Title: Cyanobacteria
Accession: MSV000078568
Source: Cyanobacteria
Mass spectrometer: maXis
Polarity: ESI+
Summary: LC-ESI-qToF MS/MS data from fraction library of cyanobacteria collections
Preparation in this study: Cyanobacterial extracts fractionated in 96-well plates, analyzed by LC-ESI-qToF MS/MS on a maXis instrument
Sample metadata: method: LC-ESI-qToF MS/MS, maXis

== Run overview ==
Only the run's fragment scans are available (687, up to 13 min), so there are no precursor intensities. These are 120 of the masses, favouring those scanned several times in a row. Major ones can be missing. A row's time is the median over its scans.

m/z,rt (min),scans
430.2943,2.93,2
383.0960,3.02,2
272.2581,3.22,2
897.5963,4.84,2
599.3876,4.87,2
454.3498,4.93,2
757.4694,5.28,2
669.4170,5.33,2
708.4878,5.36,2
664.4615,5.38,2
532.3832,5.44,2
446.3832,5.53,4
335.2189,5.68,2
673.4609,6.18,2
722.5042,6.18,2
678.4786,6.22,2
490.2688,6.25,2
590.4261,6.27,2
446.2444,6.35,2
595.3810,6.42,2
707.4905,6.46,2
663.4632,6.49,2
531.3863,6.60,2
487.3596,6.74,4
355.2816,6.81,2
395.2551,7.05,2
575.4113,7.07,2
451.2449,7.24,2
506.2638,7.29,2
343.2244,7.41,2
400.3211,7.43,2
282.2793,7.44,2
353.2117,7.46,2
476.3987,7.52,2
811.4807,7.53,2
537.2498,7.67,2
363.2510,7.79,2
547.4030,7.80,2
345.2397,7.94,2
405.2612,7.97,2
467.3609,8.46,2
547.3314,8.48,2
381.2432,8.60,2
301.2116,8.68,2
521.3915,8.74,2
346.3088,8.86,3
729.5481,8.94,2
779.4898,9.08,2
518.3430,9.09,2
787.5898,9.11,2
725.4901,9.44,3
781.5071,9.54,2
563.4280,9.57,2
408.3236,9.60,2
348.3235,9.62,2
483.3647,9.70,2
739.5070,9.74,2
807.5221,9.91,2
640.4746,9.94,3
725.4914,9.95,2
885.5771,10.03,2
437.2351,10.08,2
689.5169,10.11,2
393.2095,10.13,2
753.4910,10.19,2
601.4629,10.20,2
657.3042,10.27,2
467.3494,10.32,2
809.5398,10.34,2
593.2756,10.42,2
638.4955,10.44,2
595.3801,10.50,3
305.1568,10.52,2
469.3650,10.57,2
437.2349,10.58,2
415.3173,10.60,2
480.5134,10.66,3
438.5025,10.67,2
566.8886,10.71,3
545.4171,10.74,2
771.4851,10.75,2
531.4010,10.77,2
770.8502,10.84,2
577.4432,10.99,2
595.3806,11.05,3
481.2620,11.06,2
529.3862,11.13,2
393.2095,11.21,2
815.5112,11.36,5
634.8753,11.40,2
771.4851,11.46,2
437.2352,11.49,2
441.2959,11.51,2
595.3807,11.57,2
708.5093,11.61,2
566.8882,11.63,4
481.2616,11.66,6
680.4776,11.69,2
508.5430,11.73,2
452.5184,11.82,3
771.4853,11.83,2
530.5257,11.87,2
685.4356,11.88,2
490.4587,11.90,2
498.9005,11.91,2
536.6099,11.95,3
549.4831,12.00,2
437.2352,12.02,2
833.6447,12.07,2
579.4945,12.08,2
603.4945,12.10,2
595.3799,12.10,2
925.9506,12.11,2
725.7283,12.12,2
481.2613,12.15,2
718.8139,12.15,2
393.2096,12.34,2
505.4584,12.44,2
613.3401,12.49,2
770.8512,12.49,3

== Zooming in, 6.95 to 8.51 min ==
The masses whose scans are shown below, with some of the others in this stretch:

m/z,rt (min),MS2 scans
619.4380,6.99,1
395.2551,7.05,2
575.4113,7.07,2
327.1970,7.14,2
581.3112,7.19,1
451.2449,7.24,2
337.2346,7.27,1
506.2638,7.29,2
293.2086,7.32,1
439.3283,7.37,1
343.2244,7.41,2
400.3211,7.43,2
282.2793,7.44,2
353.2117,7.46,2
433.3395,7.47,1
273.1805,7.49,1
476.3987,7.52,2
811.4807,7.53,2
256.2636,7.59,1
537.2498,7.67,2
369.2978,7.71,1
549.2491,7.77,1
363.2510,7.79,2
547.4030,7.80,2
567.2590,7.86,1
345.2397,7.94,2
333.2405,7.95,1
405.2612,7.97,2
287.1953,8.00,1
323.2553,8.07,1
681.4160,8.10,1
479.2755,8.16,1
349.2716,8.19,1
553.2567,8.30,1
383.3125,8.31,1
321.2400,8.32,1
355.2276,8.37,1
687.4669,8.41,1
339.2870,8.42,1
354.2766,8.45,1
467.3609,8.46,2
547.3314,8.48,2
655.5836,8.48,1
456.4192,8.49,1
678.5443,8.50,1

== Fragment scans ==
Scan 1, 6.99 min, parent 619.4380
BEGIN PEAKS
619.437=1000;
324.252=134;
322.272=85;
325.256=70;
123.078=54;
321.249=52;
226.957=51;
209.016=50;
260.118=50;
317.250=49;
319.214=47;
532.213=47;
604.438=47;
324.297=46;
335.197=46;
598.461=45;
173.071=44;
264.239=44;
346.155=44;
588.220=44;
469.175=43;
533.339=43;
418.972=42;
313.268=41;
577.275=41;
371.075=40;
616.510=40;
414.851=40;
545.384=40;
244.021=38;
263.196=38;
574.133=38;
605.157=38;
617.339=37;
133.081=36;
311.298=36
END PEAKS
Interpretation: Ion formula C31H64NaO10+; adduct and structure open. This ion alone may not settle the call.

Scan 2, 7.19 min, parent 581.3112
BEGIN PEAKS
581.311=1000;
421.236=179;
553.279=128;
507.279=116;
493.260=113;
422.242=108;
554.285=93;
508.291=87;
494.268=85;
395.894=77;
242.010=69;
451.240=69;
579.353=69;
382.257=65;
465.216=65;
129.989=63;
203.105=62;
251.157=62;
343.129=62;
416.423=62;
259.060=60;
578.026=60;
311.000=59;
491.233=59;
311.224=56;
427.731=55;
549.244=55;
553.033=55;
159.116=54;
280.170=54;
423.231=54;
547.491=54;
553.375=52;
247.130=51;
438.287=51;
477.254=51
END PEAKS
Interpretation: C35H41N4O4+; most likely C35H40N4O4 as [M+H]+. No structure assigned. A better scan would help confirm this.
Peak assignments:
  581.311 C35H41N4O4+ (precursor)
  553.279 C33H37N4O4+ (C2H4 lost)
  508.291 C33H38N3O2+ (C2H3NO2 lost)
  507.279 C32H35N4O2+ (C3H6O2 lost)
  494.268 C33H36NO3+ (C2H5N3O lost)
  493.260 C31H33N4O2+ (C4H8O2 lost)
  491.233 C32H31N2O3+ (C3H10N2O lost)
  465.216 C30H29N2O3+
  451.240 C30H31N2O2+
  422.242 C25H32N3O3+
  280.170 C19H22NO+
  247.130 C15H19O3+
  159.116 C12H15+

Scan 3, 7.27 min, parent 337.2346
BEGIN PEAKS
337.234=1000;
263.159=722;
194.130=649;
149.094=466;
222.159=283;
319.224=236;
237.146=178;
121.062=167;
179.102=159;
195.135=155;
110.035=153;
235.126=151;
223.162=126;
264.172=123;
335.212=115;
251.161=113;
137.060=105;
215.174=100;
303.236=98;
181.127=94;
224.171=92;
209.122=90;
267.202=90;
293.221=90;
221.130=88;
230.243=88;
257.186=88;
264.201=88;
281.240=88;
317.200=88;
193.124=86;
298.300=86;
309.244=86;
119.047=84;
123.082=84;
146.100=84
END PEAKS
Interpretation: Tentative composition C20H33O4+. A better scan would help confirm this.

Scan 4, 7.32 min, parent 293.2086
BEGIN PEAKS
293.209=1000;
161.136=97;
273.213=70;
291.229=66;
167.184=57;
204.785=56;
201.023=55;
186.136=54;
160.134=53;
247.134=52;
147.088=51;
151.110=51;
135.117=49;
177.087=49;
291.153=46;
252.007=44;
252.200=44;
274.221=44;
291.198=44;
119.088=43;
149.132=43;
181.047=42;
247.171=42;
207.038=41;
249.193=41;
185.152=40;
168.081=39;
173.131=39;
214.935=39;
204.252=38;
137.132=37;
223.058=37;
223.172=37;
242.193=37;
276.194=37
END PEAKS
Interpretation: Tentative composition C18H29O3+. This ion alone may not settle the call.

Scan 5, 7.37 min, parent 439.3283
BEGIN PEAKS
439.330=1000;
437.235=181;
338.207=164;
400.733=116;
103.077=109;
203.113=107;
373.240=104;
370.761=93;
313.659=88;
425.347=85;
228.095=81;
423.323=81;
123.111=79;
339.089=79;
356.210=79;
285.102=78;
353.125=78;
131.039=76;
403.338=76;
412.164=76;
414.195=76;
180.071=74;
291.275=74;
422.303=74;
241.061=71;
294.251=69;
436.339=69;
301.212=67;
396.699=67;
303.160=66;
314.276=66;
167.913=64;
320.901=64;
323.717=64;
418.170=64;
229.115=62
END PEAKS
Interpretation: Tentative composition C26H44N2NaO2+. This ion alone may not settle the call.

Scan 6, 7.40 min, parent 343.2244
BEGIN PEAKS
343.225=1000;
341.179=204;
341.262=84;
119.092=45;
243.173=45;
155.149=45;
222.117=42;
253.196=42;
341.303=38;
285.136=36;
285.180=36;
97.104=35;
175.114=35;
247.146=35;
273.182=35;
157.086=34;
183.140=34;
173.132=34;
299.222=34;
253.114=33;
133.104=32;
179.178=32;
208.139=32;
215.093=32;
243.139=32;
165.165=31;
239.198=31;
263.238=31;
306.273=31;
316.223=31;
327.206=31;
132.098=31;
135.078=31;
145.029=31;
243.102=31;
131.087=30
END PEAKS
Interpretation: Tentative composition C22H31O3+. A better scan would help confirm this.

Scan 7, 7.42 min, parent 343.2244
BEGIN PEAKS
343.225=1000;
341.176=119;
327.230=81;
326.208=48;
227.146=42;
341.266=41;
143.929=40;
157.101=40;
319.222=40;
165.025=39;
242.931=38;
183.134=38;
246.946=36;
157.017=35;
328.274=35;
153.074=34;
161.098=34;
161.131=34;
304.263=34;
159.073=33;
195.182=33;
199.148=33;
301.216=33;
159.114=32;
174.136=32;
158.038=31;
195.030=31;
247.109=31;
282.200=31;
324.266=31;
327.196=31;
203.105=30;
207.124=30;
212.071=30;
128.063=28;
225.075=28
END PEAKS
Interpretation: Tentative composition C22H31O3+. A better scan would help confirm this.

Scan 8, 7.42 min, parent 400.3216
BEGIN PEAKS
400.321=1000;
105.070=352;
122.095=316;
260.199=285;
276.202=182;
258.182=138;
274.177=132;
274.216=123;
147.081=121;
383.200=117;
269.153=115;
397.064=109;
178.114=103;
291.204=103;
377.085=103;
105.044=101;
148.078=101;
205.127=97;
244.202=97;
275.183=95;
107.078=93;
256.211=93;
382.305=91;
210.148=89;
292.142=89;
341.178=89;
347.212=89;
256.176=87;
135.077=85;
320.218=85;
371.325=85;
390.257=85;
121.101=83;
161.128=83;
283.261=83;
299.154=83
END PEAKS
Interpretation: Tentative composition C26H42NO2+. This ion alone may not settle the call.

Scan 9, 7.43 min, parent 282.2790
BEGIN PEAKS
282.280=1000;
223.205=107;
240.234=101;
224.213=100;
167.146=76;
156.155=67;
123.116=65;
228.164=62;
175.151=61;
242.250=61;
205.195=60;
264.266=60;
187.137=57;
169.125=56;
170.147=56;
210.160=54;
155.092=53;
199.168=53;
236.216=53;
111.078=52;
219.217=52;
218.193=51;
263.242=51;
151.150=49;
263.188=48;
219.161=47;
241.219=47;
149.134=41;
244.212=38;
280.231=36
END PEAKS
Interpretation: Tentative composition C18H36NO+.

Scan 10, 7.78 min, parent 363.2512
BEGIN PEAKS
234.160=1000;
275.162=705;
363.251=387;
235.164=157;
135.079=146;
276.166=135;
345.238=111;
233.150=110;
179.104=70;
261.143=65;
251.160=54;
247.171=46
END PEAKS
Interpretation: C20H36NaO4+; most likely C20H36O4 as [M+Na]+. No structure assigned.
Peak assignments:
  363.251 C20H36NaO4+ (precursor)
  345.238 C20H34NaO3+ (H2O lost)
  275.162 C15H24NaO3+ (C5H12O lost)
  261.143 C14H22NaO3+
  251.160 C13H24NaO3+
  233.150 C13H22NaO2+
  179.104 C9H16NaO2+

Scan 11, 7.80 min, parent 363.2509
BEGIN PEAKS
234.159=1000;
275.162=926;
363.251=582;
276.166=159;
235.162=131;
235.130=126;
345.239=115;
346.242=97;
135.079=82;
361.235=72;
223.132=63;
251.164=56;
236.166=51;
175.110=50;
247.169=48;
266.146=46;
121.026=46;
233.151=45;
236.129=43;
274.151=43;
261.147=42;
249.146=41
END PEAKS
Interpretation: C20H36NaO4+; most likely C20H36O4 as [M+Na]+. No structure assigned.
Peak assignments:
  363.251 C20H36NaO4+ (precursor)
  345.239 C20H34NaO3+ (H2O lost)
  275.162 C15H24NaO3+ (C5H12O lost)
  261.147 C14H22NaO3+
  249.146 C13H22NaO3+
  247.169 C14H24NaO2+
  235.130 C12H20NaO3+
  233.151 C13H22NaO2+
  121.026 C5H6NaO2+

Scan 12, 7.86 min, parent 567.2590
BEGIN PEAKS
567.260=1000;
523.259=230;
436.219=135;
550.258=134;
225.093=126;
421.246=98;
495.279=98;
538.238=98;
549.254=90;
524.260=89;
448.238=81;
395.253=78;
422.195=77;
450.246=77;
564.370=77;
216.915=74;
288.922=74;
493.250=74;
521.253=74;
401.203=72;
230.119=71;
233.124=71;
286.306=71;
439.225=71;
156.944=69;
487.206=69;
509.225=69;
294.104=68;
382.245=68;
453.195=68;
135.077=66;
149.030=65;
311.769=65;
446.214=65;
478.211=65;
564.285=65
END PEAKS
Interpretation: Tentative composition C33H35N4O5+. A better scan would help confirm this.
Peak assignments:
  567.260 C33H35N4O5+ (precursor)
  549.254 C33H33N4O4+ (H2O lost)
  538.238 C32H32N3O5+ (CH3N lost)
  521.253 C32H33N4O3+ (CH2O2 lost)
  495.279 C31H35N4O2+ (C2O3 lost)
  487.206 C32H27N2O3+
  478.211 C30H28N3O3+ (C3H7NO2 lost)
  450.246 C31H32NO2+
  448.238 C30H30N3O+
  446.214 C31H28NO2+
  436.219 C25H30N3O4+
  294.104 C20H12N3+
  233.124 C8H17N4O4+
  230.119 C14H16NO2+
  225.093 C15H13O2+
  135.077 C4H11N2O3+

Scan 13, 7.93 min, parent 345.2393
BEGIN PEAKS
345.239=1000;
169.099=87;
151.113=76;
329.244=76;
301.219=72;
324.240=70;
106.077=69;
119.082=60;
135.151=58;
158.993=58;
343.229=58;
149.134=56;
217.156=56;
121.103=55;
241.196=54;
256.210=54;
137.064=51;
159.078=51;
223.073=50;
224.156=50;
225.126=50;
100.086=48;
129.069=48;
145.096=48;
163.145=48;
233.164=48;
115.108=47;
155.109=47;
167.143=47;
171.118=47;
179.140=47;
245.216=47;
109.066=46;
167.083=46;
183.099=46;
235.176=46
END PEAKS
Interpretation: Tentative composition C22H33O3+. A better scan would help confirm this.

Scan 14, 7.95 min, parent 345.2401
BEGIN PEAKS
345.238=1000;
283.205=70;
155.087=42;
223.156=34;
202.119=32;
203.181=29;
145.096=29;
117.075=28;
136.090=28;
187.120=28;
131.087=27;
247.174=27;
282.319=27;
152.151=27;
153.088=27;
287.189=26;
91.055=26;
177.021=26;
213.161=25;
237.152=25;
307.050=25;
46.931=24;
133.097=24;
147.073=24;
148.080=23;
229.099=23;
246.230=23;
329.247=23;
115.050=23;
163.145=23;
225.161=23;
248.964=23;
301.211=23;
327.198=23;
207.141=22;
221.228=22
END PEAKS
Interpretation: Tentative composition C22H33O3+. A better scan would help confirm this.

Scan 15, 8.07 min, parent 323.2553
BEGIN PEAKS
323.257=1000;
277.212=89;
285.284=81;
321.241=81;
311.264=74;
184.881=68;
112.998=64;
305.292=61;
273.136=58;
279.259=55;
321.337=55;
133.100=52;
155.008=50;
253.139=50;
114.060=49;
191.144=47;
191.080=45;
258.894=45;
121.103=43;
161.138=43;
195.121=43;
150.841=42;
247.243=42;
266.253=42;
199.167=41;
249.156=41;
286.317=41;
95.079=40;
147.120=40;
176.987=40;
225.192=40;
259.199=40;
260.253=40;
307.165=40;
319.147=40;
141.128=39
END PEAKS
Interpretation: Tentative composition C20H35O3+. A better scan would help confirm this.

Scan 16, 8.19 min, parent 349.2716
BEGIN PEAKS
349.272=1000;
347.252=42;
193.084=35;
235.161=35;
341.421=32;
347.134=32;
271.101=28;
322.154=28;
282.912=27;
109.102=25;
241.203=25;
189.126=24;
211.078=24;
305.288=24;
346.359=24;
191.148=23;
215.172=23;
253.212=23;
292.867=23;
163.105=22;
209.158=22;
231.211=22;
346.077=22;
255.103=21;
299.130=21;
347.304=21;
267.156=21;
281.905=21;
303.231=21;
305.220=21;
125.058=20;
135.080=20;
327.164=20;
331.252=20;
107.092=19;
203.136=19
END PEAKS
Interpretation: Tentative composition C22H37O3+. A better scan would help confirm this.

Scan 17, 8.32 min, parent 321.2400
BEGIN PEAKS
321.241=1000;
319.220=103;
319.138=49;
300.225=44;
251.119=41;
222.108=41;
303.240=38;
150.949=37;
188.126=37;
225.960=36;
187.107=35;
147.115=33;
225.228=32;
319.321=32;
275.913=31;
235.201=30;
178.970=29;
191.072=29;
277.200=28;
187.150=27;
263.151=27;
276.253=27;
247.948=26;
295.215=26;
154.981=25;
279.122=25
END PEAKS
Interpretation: Tentative composition C20H33O3+. A better scan would help confirm this.

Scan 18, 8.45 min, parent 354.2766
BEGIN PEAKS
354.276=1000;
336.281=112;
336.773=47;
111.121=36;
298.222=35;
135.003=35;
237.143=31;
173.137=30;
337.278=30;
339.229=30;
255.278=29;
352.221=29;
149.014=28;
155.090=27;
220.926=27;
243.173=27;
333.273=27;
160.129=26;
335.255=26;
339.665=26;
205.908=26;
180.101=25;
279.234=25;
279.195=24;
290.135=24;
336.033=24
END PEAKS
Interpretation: Tentative composition C22H37NNaO+. This ion alone may not settle the call.

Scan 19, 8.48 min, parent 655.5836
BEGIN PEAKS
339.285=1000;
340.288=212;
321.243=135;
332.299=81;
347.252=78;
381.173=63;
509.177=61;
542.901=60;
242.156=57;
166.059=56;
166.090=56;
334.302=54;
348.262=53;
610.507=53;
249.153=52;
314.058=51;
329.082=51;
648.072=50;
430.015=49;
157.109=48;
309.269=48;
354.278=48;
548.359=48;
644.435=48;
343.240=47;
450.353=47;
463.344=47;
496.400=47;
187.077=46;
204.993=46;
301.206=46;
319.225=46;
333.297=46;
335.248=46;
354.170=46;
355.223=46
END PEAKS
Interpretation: Tentative composition C38H80NaO6+. A better scan would help confirm this.
Peak assignments:
  333.297 C19H41O4+

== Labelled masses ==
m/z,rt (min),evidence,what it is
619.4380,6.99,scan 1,"probably C31H64NaO10+, in a PEG-type series, so probably a contaminant"
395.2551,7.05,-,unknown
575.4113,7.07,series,"likely a PEG-type polymer or detergent, one of a series 44.026 Da apart in neutral mass"
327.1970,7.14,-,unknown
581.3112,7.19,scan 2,probably C35H40N4O4 [M+H]+
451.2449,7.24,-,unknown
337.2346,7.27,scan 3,tentatively C20H33O4+
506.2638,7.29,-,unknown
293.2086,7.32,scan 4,tentatively C18H29O3+
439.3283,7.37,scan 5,tentatively C26H44N2NaO2+
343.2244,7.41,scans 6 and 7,tentatively C22H31O3+
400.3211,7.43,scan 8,tentatively C26H42NO2+
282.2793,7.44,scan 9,tentatively C18H36NO+
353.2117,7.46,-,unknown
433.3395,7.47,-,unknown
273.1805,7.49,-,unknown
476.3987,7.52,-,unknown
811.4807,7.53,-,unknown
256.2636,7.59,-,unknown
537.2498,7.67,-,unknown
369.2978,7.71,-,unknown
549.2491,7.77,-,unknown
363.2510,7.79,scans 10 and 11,probably C20H36O4 [M+Na]+
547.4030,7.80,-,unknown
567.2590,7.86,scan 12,tentatively C33H35N4O5+
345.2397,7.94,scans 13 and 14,tentatively C22H33O3+
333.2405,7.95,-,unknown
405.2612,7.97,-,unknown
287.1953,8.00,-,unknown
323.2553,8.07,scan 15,tentatively C20H35O3+
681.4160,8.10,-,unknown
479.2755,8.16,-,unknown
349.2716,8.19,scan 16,tentatively C22H37O3+
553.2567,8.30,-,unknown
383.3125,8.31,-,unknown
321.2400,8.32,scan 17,tentatively C20H33O3+
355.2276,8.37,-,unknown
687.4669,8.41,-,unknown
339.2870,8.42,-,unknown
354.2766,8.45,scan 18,tentatively C22H37NNaO+
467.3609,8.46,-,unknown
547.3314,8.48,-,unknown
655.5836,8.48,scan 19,tentatively C38H80NaO6+
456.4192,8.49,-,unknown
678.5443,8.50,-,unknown